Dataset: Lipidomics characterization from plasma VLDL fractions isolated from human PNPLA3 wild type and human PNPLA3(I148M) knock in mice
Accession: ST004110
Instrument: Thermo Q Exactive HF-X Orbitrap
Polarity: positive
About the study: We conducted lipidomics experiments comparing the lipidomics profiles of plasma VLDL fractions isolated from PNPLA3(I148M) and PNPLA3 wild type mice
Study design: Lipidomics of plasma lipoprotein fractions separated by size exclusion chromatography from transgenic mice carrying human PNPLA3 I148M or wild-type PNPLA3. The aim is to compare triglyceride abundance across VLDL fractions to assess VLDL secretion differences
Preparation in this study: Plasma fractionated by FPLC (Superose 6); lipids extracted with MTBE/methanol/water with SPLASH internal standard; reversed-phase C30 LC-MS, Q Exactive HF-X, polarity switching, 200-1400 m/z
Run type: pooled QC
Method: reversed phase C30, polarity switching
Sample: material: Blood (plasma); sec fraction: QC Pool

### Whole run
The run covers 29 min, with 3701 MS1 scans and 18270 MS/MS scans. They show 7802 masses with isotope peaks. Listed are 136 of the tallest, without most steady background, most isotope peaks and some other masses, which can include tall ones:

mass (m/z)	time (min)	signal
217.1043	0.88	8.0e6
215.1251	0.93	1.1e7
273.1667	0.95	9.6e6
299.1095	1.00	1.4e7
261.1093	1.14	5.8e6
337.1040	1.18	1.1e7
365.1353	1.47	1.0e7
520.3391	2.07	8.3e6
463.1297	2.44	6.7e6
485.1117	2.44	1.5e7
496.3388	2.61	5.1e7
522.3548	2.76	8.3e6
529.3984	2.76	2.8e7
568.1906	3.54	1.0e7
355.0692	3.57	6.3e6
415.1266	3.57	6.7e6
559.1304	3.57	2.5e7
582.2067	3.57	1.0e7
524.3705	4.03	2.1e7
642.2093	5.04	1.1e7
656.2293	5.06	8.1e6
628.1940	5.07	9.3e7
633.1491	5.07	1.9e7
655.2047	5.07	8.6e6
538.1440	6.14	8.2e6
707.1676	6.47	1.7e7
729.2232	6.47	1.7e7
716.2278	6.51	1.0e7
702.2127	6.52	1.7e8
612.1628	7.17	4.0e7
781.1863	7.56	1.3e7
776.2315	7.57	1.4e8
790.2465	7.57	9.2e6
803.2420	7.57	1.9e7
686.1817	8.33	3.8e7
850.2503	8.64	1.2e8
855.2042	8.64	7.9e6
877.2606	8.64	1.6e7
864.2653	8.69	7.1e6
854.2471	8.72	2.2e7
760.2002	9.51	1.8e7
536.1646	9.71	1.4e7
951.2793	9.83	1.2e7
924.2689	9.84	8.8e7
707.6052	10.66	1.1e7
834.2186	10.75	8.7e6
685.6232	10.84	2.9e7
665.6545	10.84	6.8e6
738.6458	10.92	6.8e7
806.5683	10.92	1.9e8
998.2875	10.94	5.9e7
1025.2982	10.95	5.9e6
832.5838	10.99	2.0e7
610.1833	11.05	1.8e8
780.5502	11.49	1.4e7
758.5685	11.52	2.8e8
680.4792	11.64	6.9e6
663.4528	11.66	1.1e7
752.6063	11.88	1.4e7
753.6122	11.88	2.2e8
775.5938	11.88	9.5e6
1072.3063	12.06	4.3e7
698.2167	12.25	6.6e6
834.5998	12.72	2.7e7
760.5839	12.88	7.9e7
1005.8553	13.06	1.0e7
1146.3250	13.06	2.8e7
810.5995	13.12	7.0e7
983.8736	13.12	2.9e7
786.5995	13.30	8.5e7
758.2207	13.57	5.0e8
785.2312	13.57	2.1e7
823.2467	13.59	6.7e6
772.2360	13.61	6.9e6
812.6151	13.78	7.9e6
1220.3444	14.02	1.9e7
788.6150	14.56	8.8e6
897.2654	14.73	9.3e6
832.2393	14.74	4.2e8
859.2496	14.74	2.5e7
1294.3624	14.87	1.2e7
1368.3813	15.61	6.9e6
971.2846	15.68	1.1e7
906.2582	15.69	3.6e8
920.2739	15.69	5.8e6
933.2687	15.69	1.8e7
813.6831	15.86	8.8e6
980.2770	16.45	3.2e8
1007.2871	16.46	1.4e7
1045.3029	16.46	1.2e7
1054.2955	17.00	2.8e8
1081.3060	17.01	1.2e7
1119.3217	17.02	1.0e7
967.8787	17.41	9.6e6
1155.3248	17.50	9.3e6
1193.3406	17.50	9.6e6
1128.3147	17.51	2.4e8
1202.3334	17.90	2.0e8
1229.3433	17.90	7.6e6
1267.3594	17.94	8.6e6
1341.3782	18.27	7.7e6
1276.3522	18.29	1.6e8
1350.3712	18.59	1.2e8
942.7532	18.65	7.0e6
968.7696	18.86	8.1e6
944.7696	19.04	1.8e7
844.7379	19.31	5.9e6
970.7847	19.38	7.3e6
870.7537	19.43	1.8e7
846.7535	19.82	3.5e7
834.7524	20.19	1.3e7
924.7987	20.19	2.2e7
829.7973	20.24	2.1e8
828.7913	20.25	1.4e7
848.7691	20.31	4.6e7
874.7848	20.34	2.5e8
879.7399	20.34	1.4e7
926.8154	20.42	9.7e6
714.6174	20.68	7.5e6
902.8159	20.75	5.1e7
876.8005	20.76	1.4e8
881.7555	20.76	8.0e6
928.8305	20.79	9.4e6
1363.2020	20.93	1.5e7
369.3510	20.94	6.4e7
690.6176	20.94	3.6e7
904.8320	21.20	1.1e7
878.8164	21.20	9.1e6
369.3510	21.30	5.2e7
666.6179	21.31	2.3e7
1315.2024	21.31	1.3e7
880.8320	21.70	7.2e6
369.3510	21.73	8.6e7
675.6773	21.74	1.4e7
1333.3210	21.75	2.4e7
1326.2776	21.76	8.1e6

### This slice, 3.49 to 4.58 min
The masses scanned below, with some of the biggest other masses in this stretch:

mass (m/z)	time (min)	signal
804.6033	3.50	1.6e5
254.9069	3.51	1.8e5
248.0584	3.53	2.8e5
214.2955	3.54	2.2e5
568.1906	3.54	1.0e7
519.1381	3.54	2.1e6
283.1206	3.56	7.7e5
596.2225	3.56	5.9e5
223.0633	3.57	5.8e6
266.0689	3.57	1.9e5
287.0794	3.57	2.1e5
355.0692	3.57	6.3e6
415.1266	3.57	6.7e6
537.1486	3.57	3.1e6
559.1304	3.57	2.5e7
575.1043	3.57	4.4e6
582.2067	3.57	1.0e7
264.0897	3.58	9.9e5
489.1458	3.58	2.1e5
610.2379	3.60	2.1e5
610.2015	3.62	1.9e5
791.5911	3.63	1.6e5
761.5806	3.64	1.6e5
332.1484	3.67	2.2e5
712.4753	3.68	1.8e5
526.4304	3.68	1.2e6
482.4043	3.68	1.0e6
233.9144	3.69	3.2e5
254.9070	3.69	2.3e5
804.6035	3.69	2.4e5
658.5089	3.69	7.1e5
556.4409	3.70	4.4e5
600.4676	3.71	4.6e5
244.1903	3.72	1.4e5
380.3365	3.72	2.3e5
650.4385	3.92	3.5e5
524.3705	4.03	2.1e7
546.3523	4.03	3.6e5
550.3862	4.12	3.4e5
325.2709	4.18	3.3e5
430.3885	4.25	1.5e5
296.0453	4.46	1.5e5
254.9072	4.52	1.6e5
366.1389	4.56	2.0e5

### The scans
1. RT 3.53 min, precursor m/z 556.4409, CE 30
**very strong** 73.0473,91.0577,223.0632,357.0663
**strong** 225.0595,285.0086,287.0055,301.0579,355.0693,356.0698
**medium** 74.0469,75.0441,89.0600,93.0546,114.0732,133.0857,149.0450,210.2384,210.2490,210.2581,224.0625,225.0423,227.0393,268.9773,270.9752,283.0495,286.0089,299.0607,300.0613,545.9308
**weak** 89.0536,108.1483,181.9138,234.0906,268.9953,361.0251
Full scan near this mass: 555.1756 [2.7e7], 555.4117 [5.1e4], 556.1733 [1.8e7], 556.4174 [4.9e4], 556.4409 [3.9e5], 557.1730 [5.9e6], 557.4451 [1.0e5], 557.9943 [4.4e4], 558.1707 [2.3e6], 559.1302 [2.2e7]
Low-mass fragments fit 149.0450 C5H9O5+, 133.0857 C6H13O3+, 93.0546 C3H9O3+, 89.0600 C4H9O2+, 75.0441 C3H7O2+. Commonly read as 133.0857 (polyethylene glycol unit), 89.0600 (polyethylene glycol unit), though other structures fit. The spectrum may be mixed.

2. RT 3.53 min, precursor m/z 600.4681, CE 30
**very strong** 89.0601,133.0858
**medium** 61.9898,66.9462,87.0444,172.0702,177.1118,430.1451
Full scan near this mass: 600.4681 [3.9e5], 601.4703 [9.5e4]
Polidocanol, CCCCCCCCCCCCOCCOCCOCCOCCOCCOCCOCCOCCOCCO or a close isomer (C30H62O10, [M+NH4]+). Estimated probability 0.97.
Structure candidates for C30H62O10 [M+NH4]+, most likely first: Polidocanol, CCCCCCCCCCCCOCCOCCOCCOCCOCCOCCOCCOCCOCCO (0.43); something else (0.57)
Peak assignments: 87.0444 C4H7O2+; 89.0601 C4H9O2+; 133.0858 C6H13O3+; 177.1118 C8H17O4+

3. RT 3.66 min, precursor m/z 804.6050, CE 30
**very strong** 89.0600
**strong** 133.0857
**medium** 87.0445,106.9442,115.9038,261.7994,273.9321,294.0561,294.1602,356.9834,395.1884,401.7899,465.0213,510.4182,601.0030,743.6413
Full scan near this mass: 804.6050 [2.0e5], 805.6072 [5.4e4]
Low-mass fragments fit 133.0857 C6H13O3+, 89.0600 C4H9O2+, 87.0445 C4H7O2+. Commonly read as 133.0857 (polyethylene glycol unit), 89.0600 (polyethylene glycol unit), though other structures fit.

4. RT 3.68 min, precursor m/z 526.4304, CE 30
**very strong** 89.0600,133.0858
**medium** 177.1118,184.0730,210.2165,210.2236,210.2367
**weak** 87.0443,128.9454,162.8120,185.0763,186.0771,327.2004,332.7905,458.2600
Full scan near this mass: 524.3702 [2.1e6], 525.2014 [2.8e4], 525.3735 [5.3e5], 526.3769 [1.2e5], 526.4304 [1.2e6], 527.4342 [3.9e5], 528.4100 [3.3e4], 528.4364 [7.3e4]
C27H60NO8+; most likely C27H56O8 as [M+NH4]+. No structure assigned. Estimated probability 0.93.
Structure candidates for C27H56O8 [M+NH4]+, most likely first: CCCCCCCCCCCCCOCCOCCOCCOCCOCCOCCOCCO (0.19); CCCCCCCCCCCC(C)OCCOCCOCCOCCOCCOCCOCCO (in silico) (0.10); something else (0.71)

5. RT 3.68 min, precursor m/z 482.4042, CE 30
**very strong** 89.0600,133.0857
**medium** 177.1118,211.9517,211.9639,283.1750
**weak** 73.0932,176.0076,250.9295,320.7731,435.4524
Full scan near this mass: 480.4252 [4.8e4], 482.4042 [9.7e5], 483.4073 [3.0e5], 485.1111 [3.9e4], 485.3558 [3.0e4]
C25H56NO7+; most likely C25H52O7 as [M+NH4]+. No structure assigned. Estimated probability 0.90. Likely class: Organooxygen compounds.
Structure candidates for C25H52O7 [M+NH4]+, most likely first: CCCCCCCCCCCCCOCCOCCOCCOCCOCCOCCO (0.28); CCCCCCCCCCCC(C)OCCOCCOCCOCCOCCOCCO (in silico) (0.06); something else (0.66)
Peak assignments: 283.1750 C12H27O7+

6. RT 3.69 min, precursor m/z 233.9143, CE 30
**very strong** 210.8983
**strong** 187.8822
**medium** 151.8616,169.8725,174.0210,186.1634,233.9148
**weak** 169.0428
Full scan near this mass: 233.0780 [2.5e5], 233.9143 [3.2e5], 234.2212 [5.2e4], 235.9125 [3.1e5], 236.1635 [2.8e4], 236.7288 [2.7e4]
Reads as inorganic or metal-containing ion. Estimated probability 0.80.

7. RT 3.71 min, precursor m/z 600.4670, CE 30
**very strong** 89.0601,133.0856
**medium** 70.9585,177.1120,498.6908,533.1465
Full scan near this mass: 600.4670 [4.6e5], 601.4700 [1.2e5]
Polidocanol, CCCCCCCCCCCCOCCOCCOCCOCCOCCOCCOCCOCCOCCO or a close isomer (C30H62O10, [M+NH4]+). Estimated probability 0.97. Likely class: Organooxygen compounds.
Structure candidates for C30H62O10 [M+NH4]+, most likely first: Polidocanol, CCCCCCCCCCCCOCCOCCOCCOCCOCCOCCOCCOCCOCCO (0.43); something else (0.57)
Peak assignments: 89.0601 C4H9O2+; 133.0856 C6H13O3+; 177.1120 C8H17O4+

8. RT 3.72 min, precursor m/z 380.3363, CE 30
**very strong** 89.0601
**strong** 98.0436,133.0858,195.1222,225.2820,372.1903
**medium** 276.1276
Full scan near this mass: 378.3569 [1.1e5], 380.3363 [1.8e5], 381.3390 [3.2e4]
Likely 3,6,9,12-Tetraoxatetracosan-1-ol, CCCCCCCCCCCCOCCOCCOCCOCCO or a close isomer (C20H42O5, [M+NH4]+). Estimated probability 0.78.
Structure candidates for C20H42O5 [M+NH4]+, most likely first: 3,6,9,12-Tetraoxatetracosan-1-ol, CCCCCCCCCCCCOCCOCCOCCOCCO (0.32); 2-[2-[2-(2-dodecan-2-yloxyethoxy)ethoxy]ethoxy]ethanol, CCCCCCCCCCC(C)OCCOCCOCCOCCO (0.09); 2-[2-[2-(2-dodecan-3-yloxyethoxy)ethoxy]ethoxy]ethanol, CCCCCCCCCC(CC)OCCOCCOCCOCCO (0.06); something else (0.53)
Peak assignments: 195.1222 C8H19O5+

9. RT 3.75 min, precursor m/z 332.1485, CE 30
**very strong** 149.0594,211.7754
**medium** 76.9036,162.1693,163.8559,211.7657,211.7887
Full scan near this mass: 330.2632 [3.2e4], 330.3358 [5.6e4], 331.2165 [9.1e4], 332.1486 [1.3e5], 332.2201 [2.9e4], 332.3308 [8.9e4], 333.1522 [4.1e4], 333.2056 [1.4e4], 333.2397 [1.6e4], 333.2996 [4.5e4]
Best ion formula, uncertain: C18H22NO5+.

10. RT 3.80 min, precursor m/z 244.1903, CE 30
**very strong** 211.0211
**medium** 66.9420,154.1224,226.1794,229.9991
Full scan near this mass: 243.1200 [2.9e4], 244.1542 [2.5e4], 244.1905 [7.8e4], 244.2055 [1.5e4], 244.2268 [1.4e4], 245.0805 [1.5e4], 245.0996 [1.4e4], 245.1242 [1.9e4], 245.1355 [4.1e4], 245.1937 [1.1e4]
Best ion formula, uncertain: C13H26NO3+. Much of the strong signal is not assigned to this ion.

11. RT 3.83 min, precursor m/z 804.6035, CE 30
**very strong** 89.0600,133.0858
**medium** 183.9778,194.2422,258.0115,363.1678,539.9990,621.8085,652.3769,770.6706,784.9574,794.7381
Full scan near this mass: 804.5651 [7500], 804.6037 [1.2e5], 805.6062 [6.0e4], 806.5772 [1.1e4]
Low-mass fragments fit 133.0858 C6H13O3+, 89.0600 C4H9O2+. Commonly read as 133.0858 (polyethylene glycol unit), 89.0600 (polyethylene glycol unit), though other structures fit.

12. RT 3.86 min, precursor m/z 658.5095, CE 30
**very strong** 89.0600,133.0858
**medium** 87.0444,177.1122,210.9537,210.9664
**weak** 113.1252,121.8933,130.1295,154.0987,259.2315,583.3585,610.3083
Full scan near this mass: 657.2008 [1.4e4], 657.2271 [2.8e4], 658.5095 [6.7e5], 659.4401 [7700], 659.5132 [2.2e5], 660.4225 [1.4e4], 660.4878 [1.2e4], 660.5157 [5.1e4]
C33H72NO11+; most likely C33H68O11 as [M+NH4]+. No structure assigned. Estimated probability 0.75.
Structure candidates for C33H68O11 [M+NH4]+, most likely first: C13-Alcohol-10-ethoxylate, CCCCCCCCCCCCCOCCOCCOCCOCCOCCOCCOCCOCCOCCOCCO (0.15); CCCCCCCCCCCC(C)OCCOCCOCCOCCOCCOCCOCCOCCOCCOCCO (0.15); CC(C)CCCCCCCCCCOCCOCCOCCOCCOCCOCCOCCOCCOCCOCCO (0.05); something else (0.65)
Peak assignments: 87.0444 C4H7O2+; 89.0600 C4H9O2+; 133.0858 C6H13O3+; 177.1122 C8H17O4+

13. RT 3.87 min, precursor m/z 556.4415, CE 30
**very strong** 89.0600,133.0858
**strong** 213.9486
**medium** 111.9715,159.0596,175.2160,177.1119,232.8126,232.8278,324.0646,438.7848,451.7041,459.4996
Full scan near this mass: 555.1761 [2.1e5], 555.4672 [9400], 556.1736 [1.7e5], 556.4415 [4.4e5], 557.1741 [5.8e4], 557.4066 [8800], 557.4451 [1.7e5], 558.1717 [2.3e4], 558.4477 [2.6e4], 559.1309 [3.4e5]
[M+NH4]+ of C28H58O9; a weak lead is Octaethylene glycol monododecyl ether, CCCCCCCCCCCCOCCOCCOCCOCCOCCOCCOCCOCCO or something close to it. A better scan would help confirm this. Estimated probability 0.66.
Peak assignments: 89.0600 C4H9O2+; 133.0858 C6H13O3+; 177.1119 C8H17O4+

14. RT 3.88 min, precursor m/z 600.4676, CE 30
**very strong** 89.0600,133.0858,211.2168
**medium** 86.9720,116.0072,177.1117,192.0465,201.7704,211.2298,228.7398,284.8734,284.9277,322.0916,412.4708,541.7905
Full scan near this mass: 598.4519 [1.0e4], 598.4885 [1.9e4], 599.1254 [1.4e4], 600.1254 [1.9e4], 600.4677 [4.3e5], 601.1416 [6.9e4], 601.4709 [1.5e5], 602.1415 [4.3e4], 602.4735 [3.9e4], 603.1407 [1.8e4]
[M+NH4]+ of C30H62O10; a weak lead is Polidocanol, CCCCCCCCCCCCOCCOCCOCCOCCOCCOCCOCCOCCOCCO or something close to it. Estimated probability 0.54.
Peak assignments: 89.0600 C4H9O2+; 133.0858 C6H13O3+; 177.1117 C8H17O4+

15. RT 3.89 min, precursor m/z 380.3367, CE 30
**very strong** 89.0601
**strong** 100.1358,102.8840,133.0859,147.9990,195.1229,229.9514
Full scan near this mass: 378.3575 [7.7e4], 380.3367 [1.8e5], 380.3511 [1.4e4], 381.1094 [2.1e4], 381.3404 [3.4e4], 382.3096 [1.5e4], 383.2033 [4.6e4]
Likely 3,6,9,12-Tetraoxatetracosan-1-ol, CCCCCCCCCCCCOCCOCCOCCOCCO or a close isomer (C20H42O5, [M+NH4]+). Estimated probability 0.71.
Peak assignments: 195.1229 C8H19O5+

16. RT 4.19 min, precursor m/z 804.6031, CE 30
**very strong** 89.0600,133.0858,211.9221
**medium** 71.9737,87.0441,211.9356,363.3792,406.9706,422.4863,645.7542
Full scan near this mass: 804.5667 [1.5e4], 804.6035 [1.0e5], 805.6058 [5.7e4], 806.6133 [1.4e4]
Low-mass fragments fit 133.0858 C6H13O3+, 89.0600 C4H9O2+, 87.0441 C4H7O2+. Commonly read as 133.0858 (polyethylene glycol unit), 89.0600 (polyethylene glycol unit), though other structures fit.

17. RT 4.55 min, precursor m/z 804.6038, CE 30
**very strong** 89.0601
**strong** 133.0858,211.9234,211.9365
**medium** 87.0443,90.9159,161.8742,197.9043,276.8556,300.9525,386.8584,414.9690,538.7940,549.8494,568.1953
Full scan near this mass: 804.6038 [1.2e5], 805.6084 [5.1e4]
Low-mass fragments fit 133.0858 C6H13O3+, 89.0601 C4H9O2+, 87.0443 C4H7O2+. Commonly read as 133.0858 (polyethylene glycol unit), 89.0601 (polyethylene glycol unit), though other structures fit.

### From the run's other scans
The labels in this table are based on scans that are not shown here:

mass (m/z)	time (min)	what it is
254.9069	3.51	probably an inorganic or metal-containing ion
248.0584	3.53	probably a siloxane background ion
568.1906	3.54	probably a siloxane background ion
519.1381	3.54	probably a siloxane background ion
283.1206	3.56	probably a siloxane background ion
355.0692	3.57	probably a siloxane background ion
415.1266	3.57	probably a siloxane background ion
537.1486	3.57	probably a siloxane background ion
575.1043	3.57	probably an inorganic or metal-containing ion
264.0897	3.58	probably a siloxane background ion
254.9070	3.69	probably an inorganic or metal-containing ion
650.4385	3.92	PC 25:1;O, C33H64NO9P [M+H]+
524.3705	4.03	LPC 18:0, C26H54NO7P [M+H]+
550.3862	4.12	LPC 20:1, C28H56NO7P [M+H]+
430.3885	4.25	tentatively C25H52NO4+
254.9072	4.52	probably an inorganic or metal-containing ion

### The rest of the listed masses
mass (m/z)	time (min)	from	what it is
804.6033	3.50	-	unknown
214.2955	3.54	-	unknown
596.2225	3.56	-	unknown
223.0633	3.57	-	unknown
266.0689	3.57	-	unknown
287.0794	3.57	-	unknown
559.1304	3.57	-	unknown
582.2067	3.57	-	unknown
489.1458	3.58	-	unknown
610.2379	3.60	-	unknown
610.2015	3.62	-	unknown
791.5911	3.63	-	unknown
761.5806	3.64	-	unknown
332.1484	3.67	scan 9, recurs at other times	tentatively C18H22NO5+ (perhaps background, or a peak's tail)
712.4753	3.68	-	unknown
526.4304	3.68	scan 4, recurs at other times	probably C27H56O8 [M+NH4]+ (perhaps background, or a peak's tail)
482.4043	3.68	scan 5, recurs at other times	probably C25H52O7 [M+NH4]+ (perhaps background, or a peak's tail)
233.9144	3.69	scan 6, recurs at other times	probably an inorganic or metal-containing ion (perhaps background, or a peak's tail)
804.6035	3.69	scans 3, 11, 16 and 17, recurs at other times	unknown (perhaps background, or a peak's tail)
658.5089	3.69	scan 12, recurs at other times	probably C33H68O11 [M+NH4]+ (perhaps background, or a peak's tail)
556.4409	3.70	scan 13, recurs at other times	tentatively Octaethylene glycol monododecyl ether or an isomer, C28H58O9 [M+NH4]+, usually a lab contaminant (perhaps background, or a peak's tail)
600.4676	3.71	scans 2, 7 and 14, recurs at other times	Polidocanol or an isomer, C30H62O10 [M+NH4]+, usually a lab contaminant (perhaps background, or a peak's tail)
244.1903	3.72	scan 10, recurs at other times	tentatively C13H26NO3+ (the spectrum may be mixed) (perhaps background, or a peak's tail)
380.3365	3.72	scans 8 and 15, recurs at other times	likely 3,6,9,12-Tetraoxatetracosan-1-ol or an isomer, C20H42O5 [M+NH4]+, usually a lab contaminant (perhaps background, or a peak's tail)
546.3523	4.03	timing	probably [M+Na]+ of the molecule that gives 524.3705 (LPC 18:0)
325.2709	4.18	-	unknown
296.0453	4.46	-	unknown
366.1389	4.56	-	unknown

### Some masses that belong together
- At 4.03 min, 2 masses probably come from one molecule, LPC 18:0 (C26H54NO7P): 524.3705 [M+H]+ and 546.3523 [M+Na]+.